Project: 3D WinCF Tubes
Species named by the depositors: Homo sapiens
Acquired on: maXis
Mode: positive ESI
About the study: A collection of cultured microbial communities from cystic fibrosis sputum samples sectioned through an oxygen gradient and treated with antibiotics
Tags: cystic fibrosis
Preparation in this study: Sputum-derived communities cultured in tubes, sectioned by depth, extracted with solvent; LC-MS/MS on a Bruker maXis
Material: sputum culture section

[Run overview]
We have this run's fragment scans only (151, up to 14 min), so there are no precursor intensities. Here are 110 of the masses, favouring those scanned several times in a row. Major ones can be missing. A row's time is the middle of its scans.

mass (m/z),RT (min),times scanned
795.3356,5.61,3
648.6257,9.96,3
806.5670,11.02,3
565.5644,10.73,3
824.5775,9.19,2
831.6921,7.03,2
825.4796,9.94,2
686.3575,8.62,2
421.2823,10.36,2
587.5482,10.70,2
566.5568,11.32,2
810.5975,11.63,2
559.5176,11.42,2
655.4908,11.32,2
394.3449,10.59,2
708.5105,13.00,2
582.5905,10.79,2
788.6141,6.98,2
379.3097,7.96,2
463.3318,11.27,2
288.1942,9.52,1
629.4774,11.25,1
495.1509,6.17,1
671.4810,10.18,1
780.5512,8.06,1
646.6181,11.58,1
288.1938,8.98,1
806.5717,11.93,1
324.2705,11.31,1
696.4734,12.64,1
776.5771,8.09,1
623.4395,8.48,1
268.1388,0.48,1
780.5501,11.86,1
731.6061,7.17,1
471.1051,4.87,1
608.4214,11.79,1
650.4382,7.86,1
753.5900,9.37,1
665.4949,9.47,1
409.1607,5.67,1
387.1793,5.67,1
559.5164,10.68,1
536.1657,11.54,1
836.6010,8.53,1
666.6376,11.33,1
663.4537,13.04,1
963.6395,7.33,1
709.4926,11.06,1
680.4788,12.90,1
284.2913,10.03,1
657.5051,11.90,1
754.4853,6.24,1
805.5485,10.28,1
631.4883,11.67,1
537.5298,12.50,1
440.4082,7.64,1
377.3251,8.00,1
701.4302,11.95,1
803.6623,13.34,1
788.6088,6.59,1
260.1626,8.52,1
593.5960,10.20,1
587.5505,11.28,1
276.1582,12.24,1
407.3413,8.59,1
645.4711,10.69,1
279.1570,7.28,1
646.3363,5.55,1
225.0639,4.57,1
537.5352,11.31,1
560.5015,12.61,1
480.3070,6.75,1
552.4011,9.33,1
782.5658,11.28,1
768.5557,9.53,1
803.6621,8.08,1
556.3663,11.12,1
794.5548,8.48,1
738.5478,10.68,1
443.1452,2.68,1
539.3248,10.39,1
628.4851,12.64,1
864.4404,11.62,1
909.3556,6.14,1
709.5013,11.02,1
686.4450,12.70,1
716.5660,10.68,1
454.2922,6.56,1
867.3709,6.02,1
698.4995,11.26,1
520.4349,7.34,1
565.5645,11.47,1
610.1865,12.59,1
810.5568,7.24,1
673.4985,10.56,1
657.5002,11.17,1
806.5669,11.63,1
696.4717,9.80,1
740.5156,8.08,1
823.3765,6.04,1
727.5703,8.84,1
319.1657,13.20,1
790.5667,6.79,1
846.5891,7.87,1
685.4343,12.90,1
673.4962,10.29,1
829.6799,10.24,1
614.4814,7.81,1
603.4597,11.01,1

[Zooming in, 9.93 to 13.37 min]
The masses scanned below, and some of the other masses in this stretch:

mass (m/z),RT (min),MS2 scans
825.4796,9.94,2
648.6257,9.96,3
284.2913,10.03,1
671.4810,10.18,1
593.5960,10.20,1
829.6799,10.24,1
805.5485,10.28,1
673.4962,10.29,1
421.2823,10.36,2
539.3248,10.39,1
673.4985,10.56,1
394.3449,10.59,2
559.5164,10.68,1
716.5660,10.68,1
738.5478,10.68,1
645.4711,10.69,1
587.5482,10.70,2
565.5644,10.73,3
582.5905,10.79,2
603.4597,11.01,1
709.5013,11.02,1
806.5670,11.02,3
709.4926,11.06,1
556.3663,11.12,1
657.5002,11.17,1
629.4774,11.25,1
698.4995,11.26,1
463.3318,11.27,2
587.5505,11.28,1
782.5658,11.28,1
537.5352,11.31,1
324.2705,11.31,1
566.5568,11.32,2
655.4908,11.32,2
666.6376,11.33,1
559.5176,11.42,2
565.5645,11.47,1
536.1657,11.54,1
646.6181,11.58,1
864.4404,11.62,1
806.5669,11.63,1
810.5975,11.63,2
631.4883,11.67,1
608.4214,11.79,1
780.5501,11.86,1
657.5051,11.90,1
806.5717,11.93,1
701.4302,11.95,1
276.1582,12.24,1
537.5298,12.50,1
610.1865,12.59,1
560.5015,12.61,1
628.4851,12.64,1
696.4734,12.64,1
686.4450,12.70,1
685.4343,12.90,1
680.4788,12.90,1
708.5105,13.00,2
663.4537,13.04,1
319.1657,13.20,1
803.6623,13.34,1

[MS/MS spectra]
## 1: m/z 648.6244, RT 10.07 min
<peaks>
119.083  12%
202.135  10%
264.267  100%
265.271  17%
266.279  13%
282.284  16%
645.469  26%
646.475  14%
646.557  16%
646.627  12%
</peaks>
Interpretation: Ion formula C42H82NO3+; adduct and structure open. This scan alone may not settle the call.

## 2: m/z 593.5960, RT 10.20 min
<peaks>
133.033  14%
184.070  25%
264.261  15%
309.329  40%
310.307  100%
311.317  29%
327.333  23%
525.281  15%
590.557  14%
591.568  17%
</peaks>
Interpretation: Best ion formula, uncertain: C38H77N2O2+.

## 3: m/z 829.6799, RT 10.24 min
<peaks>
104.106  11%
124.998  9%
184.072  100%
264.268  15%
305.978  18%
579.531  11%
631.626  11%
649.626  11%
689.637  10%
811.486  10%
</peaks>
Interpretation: A weak lead: SM 42:2;O3, C47H93N2O7P, [M+H]+. Confidence 0.69.
Annotated peaks: 264.268: C18H34N+; 104.106: C5H14NO+

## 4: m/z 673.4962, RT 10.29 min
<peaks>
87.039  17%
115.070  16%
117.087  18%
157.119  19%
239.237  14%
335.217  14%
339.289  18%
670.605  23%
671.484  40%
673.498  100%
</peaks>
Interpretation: Best ion formula, uncertain: C39H70NaO7+. This ion alone may not settle the call.

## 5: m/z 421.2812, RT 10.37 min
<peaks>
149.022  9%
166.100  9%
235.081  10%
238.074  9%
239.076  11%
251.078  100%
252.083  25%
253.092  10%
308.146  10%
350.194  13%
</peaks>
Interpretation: Likely formula C27H36N2O2 ([M+H]+, ion C27H37N2O2+). This scan alone may not settle the call. Confidence 0.78.
Possible structures for C27H36N2O2 [M+H]+ (probability): 1-(2-ethylhexylamino)-4-(pentylamino)anthracene-9,10-dione, CCCCCNc1ccc(NCC(CC)CCCC)c2c1C(=O)c1ccccc1C2=O 27%; CCCCC(CC)CNc1ccc(NCCC(C)C)c2c1C(=O)c1ccccc1C2=O 15%; none of these 58%
Annotated peaks: 251.078: C15H11N2O2+

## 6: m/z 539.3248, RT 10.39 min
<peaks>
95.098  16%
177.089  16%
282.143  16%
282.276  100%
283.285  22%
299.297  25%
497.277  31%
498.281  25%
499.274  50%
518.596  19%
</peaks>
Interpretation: Best ion formula, uncertain: C31H49NaO4P+. This ion alone may not settle the call. Some main peaks are unassigned, so the spectrum may be mixed.

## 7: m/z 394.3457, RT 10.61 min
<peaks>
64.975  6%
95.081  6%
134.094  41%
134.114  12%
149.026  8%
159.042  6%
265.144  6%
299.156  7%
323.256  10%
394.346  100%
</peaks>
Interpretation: Best ion formula, uncertain: C28H44N+.

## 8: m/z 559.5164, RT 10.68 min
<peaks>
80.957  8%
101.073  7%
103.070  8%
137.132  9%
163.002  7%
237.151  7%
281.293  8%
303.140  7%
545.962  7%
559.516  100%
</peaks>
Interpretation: Best ion formula, uncertain: C34H68N2NaO2+. This ion alone may not settle the call.

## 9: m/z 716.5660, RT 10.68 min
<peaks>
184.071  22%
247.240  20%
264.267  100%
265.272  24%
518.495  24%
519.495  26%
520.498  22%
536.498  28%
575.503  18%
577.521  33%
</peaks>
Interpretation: Likely formula C40H77NO9 ([M+H]+, ion C40H78NO9+). Confidence 0.98. Class: Sphingolipids.
Annotated peaks: 577.521: C37H69O4+; 575.503: C37H67O4+; 536.498: C34H66NO3+; 519.495: C38H63+; 518.495: C34H64NO2+; 264.267: C18H34N+; 247.240: C18H31+

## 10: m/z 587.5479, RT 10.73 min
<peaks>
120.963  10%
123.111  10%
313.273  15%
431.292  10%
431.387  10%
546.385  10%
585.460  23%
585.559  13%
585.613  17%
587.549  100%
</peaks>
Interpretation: Best ion formula, uncertain: C36H72N2NaO2+. This ion alone may not settle the call.

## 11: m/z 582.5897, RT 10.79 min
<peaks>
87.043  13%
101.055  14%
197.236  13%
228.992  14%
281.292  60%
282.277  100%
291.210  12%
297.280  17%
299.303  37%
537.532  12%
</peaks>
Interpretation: Best ion formula, uncertain: C36H76N3O2+. This ion alone may not settle the call. Confidence 0.77.
Annotated peaks: 537.532: C34H69N2O2+; 299.303: C18H39N2O+; 297.280: C19H37O2+; 282.277: C18H36NO+; 281.292: C18H37N2+; 87.043: C4H7O2+

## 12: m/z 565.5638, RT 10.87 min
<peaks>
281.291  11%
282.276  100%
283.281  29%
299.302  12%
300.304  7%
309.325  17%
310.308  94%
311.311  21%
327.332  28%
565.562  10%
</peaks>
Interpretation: [M+H]+ of C36H72N2O2; probably N-[2-(hexadecanoylamino)ethyl]octadecanamide, CCCCCCCCCCCCCCCCCC(=O)NCCNC(=O)CCCCCCCCCCCCCCC or a near isomer. Confidence 0.73. Class: Fatty Acyls. This scan alone may not settle the call.
Annotated peaks: 565.562: C36H73N2O2+ (precursor); 310.308: C20H40NO+; 309.325: C20H41N2+; 282.276: C18H36NO+

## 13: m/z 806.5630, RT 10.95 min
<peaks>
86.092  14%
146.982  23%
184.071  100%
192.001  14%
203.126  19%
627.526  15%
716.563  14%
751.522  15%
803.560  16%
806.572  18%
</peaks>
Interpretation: Likely formula C46H80NO8P ([M+H]+, ion C46H81NO8P+). Confidence 0.74. Class: Glycerophospholipids. This scan alone may not settle the call.
Annotated peaks: 806.572: C46H81NO8P+ (precursor); 751.522: C43H76O8P+; 203.126: C10H19O4+

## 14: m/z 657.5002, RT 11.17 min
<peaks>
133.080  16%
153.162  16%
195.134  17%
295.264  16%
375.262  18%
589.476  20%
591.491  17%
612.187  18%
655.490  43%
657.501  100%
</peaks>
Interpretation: Small ions: 153.162 C11H21+.

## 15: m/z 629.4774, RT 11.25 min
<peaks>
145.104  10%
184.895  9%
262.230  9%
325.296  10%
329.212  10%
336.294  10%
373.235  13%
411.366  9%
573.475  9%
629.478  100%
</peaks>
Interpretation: Best ion formula, uncertain: C37H66NaO6+. This ion alone may not settle the call.

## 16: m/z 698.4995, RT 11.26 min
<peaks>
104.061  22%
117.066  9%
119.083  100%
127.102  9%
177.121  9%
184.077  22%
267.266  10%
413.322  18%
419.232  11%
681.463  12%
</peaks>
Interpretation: Best ion formula, uncertain: C42H68NO7+. Some main peaks are unassigned, so the spectrum may be mixed.

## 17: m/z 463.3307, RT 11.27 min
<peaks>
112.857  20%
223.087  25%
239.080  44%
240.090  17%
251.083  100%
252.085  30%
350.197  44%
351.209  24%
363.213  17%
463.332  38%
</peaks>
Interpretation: Best ion formula, uncertain: C30H43N2O2+. Confidence 0.57.
Annotated peaks: 463.332: C30H43N2O2+ (precursor); 239.080: C14H11N2O2+; 223.087: C14H11N2O+

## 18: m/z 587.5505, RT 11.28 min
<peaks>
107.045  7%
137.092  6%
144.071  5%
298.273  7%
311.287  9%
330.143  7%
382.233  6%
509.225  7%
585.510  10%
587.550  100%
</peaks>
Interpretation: Ion formula C36H72N2NaO2+; adduct and structure open. This ion alone may not settle the call.

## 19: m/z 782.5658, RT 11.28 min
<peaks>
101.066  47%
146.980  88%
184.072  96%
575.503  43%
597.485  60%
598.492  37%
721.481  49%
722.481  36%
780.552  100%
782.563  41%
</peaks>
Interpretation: Best ion formula, uncertain: C44H81NO8P+.

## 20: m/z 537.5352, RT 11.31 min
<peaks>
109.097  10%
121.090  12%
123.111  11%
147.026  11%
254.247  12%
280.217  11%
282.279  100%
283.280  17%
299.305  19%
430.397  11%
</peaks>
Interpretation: Best ion formula, uncertain: C34H69N2O2+. Confidence 0.57.
Possible structures for C34H68N2O2 [M+H]+ (probability): N-[2-(hexadecanoylamino)ethyl]hexadecanamide, CCCCCCCCCCCCCCCC(=O)NCCNC(=O)CCCCCCCCCCCCCCC 20%; 2-hexyl-N-[2-(2-hexyldecanoylamino)ethyl]decanamide, CCCCCCCCC(CCCCCC)C(=O)NCCNC(=O)C(CCCCCC)CCCCCCCC 3%; none of these 77%
Annotated peaks: 299.305: C18H39N2O+; 282.279: C18H36NO+; 254.247: C16H32NO+

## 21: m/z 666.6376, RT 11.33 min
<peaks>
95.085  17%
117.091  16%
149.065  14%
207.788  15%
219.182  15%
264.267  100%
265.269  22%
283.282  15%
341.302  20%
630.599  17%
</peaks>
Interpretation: Best ion formula, uncertain: C42H84NO4+.

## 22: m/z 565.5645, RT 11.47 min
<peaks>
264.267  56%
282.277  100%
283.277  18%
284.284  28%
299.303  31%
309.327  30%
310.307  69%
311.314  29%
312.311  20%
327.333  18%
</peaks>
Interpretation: Tentatively N-[2-(hexadecanoylamino)ethyl]octadecanamide, CCCCCCCCCCCCCCCCCC(=O)NCCNC(=O)CCCCCCCCCCCCCCC or a related isomer (C36H72N2O2, [M+H]+). This scan alone may not settle the call. Confidence 0.69.
Annotated peaks: 310.307: C20H40NO+; 309.327: C20H41N2+; 299.303: C18H39N2O+; 282.277: C18H36NO+; 264.267: C18H34N+

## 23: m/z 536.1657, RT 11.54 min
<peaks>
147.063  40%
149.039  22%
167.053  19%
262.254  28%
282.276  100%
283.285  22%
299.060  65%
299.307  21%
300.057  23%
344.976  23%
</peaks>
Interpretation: Likely siloxane background ion. This scan alone may not settle the call. Confidence 0.93.

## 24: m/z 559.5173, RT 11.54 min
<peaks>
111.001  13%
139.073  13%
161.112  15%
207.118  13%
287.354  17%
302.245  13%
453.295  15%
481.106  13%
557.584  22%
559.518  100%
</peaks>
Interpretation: Best ion formula, uncertain: C34H68N2NaO2+. This ion alone may not settle the call.

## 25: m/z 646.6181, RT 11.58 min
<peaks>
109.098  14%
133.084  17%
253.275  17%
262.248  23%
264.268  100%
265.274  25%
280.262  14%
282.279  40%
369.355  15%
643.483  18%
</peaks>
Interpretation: Best ion formula, uncertain: C42H80NO3+. This scan alone may not settle the call. Some main peaks are unassigned, so the spectrum may be mixed.

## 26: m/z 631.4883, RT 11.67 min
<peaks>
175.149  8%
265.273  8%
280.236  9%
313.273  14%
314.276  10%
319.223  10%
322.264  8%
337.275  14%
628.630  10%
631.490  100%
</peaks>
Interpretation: Best ion formula, uncertain: C39H67O6+. This scan alone may not settle the call.

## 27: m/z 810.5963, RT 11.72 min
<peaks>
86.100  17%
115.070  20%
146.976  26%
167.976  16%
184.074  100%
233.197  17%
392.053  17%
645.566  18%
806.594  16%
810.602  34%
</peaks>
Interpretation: Likely formula C46H84NO8P ([M+H]+, ion C46H85NO8P+). Confidence 0.74.

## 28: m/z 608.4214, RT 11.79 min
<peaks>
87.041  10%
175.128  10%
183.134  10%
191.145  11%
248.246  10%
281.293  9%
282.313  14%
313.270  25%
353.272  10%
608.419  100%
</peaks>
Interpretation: Best ion formula, uncertain: C38H55N3NaO2+. This ion alone may not settle the call.

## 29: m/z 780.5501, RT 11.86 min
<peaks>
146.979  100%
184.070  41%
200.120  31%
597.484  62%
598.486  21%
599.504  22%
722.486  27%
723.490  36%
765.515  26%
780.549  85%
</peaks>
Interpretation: Best ion formula, uncertain: C44H79NO8P+. Confidence 0.90. Class: Glycerophospholipids.
Annotated peaks: 780.549: C44H79NO8P+ (precursor); 723.490: C41H72O8P+; 599.504: C39H67O4+

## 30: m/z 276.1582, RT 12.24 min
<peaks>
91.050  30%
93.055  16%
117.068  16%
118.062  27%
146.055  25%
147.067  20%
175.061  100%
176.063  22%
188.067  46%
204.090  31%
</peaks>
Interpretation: Best ion formula, uncertain: C16H22NO3+. Some main peaks are unassigned, so the spectrum may be mixed.

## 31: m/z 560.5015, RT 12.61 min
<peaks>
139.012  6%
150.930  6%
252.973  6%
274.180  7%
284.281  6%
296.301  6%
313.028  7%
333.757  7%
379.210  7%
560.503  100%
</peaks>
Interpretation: Ion formula C34H67NNaO3+; adduct and structure open. This ion alone may not settle the call.

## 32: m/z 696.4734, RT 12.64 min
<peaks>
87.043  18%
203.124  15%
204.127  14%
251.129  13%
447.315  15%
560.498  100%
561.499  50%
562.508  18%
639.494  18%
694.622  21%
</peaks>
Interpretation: Small ions: 87.043 C4H7O2+.

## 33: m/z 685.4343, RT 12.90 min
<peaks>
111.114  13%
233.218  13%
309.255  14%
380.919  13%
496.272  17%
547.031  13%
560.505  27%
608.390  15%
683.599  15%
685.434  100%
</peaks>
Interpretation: Ion formula C42H63NaO4P+; adduct and structure open. This ion alone may not settle the call.

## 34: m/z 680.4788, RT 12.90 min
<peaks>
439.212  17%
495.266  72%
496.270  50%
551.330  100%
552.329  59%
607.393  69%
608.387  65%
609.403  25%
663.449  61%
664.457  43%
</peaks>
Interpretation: Best ion formula, uncertain: C42H67NO4P+. Confidence 0.57.
Annotated peaks: 663.449: C42H64O4P+; 609.403: C38H58O4P+; 608.387: C37H55NO4P+; 607.393: C38H56O4P+; 551.330: C34H48O4P+; 495.266: C30H40O4P+

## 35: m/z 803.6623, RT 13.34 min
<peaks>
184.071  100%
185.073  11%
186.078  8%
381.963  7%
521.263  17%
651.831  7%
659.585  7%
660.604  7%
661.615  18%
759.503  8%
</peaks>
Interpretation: Best ion formula, uncertain: C45H92N2O7P+.
Annotated peaks: 660.604: C39H83NO4P+

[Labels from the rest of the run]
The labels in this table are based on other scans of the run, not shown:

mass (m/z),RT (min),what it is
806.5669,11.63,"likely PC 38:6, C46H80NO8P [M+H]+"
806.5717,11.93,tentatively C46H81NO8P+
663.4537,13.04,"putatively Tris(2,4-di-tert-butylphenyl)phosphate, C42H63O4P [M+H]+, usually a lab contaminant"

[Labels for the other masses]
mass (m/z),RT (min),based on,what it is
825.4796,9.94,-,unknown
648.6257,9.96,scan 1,probably C42H82NO3+
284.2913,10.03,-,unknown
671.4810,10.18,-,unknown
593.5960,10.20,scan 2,tentatively C38H77N2O2+
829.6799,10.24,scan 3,"tentatively SM 42:2;O3, C47H93N2O7P [M+H]+"
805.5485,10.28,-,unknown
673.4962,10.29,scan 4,tentatively C39H70NaO7+
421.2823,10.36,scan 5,probably C27H36N2O2 [M+H]+
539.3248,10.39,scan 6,tentatively C31H49NaO4P+ (the spectrum may be mixed)
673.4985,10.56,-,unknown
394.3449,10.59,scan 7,tentatively C28H44N+
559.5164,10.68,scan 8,tentatively C34H68N2NaO2+
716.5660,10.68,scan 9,probably C40H77NO9 [M+H]+
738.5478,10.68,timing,probably [M+Na]+ of the molecule that gives 716.5660 (C40H77NO9)
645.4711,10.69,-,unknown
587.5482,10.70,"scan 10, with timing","probably [M+Na]+ of the molecule that gives 565.5644 (likely N-[2-(hexadecanoylamino)ethyl]octadecanamide or an isomer), usually a lab contaminant"
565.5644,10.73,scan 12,"likely N-[2-(hexadecanoylamino)ethyl]octadecanamide or an isomer, C36H72N2O2 [M+H]+, usually a lab contaminant"
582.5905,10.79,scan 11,tentatively C36H76N3O2+
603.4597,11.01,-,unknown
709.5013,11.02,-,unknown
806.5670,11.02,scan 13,probably C46H80NO8P [M+H]+
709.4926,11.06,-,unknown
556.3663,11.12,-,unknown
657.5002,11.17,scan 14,unknown
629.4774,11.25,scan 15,tentatively C37H66NaO6+
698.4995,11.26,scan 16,tentatively C42H68NO7+ (the spectrum may be mixed)
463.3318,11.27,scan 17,tentatively C30H43N2O2+
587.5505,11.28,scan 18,probably C36H72N2NaO2+
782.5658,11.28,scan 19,tentatively C44H81NO8P+
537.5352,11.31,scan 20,tentatively C34H69N2O2+
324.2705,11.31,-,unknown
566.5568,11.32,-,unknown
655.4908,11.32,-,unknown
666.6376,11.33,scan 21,tentatively C42H84NO4+
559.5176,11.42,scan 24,tentatively C34H68N2NaO2+
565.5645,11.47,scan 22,"tentatively N-[2-(hexadecanoylamino)ethyl]octadecanamide or an isomer, C36H72N2O2 [M+H]+, usually a lab contaminant"
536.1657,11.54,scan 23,probably a siloxane background ion
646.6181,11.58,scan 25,tentatively C42H80NO3+ (the spectrum may be mixed)
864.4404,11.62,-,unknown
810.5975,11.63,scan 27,probably C46H84NO8P [M+H]+
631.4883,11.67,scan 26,tentatively C39H67O6+
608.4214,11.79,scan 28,tentatively C38H55N3NaO2+
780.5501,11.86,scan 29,tentatively C44H79NO8P+
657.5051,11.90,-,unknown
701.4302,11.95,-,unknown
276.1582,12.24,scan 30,tentatively C16H22NO3+ (the spectrum may be mixed)
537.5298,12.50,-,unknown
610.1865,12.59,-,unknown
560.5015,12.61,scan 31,probably C34H67NNaO3+
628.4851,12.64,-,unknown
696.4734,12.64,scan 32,unknown
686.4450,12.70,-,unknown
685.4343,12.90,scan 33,probably C42H63NaO4P+
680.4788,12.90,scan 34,tentatively C42H67NO4P+
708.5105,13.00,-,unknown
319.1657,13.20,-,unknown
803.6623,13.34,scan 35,tentatively C45H92N2O7P+

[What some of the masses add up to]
- At 10.68 min, 2 masses probably come from one molecule, C40H77NO9: 716.5660 [M+H]+ and 738.5478 [M+Na]+.
- At 10.73 min, 2 masses probably come from one molecule, likely N-[2-(hexadecanoylamino)ethyl]octadecanamide or an isomer (C36H72N2O2), usually a lab contaminant: 565.5644 [M+H]+ and 587.5482 [M+Na]+.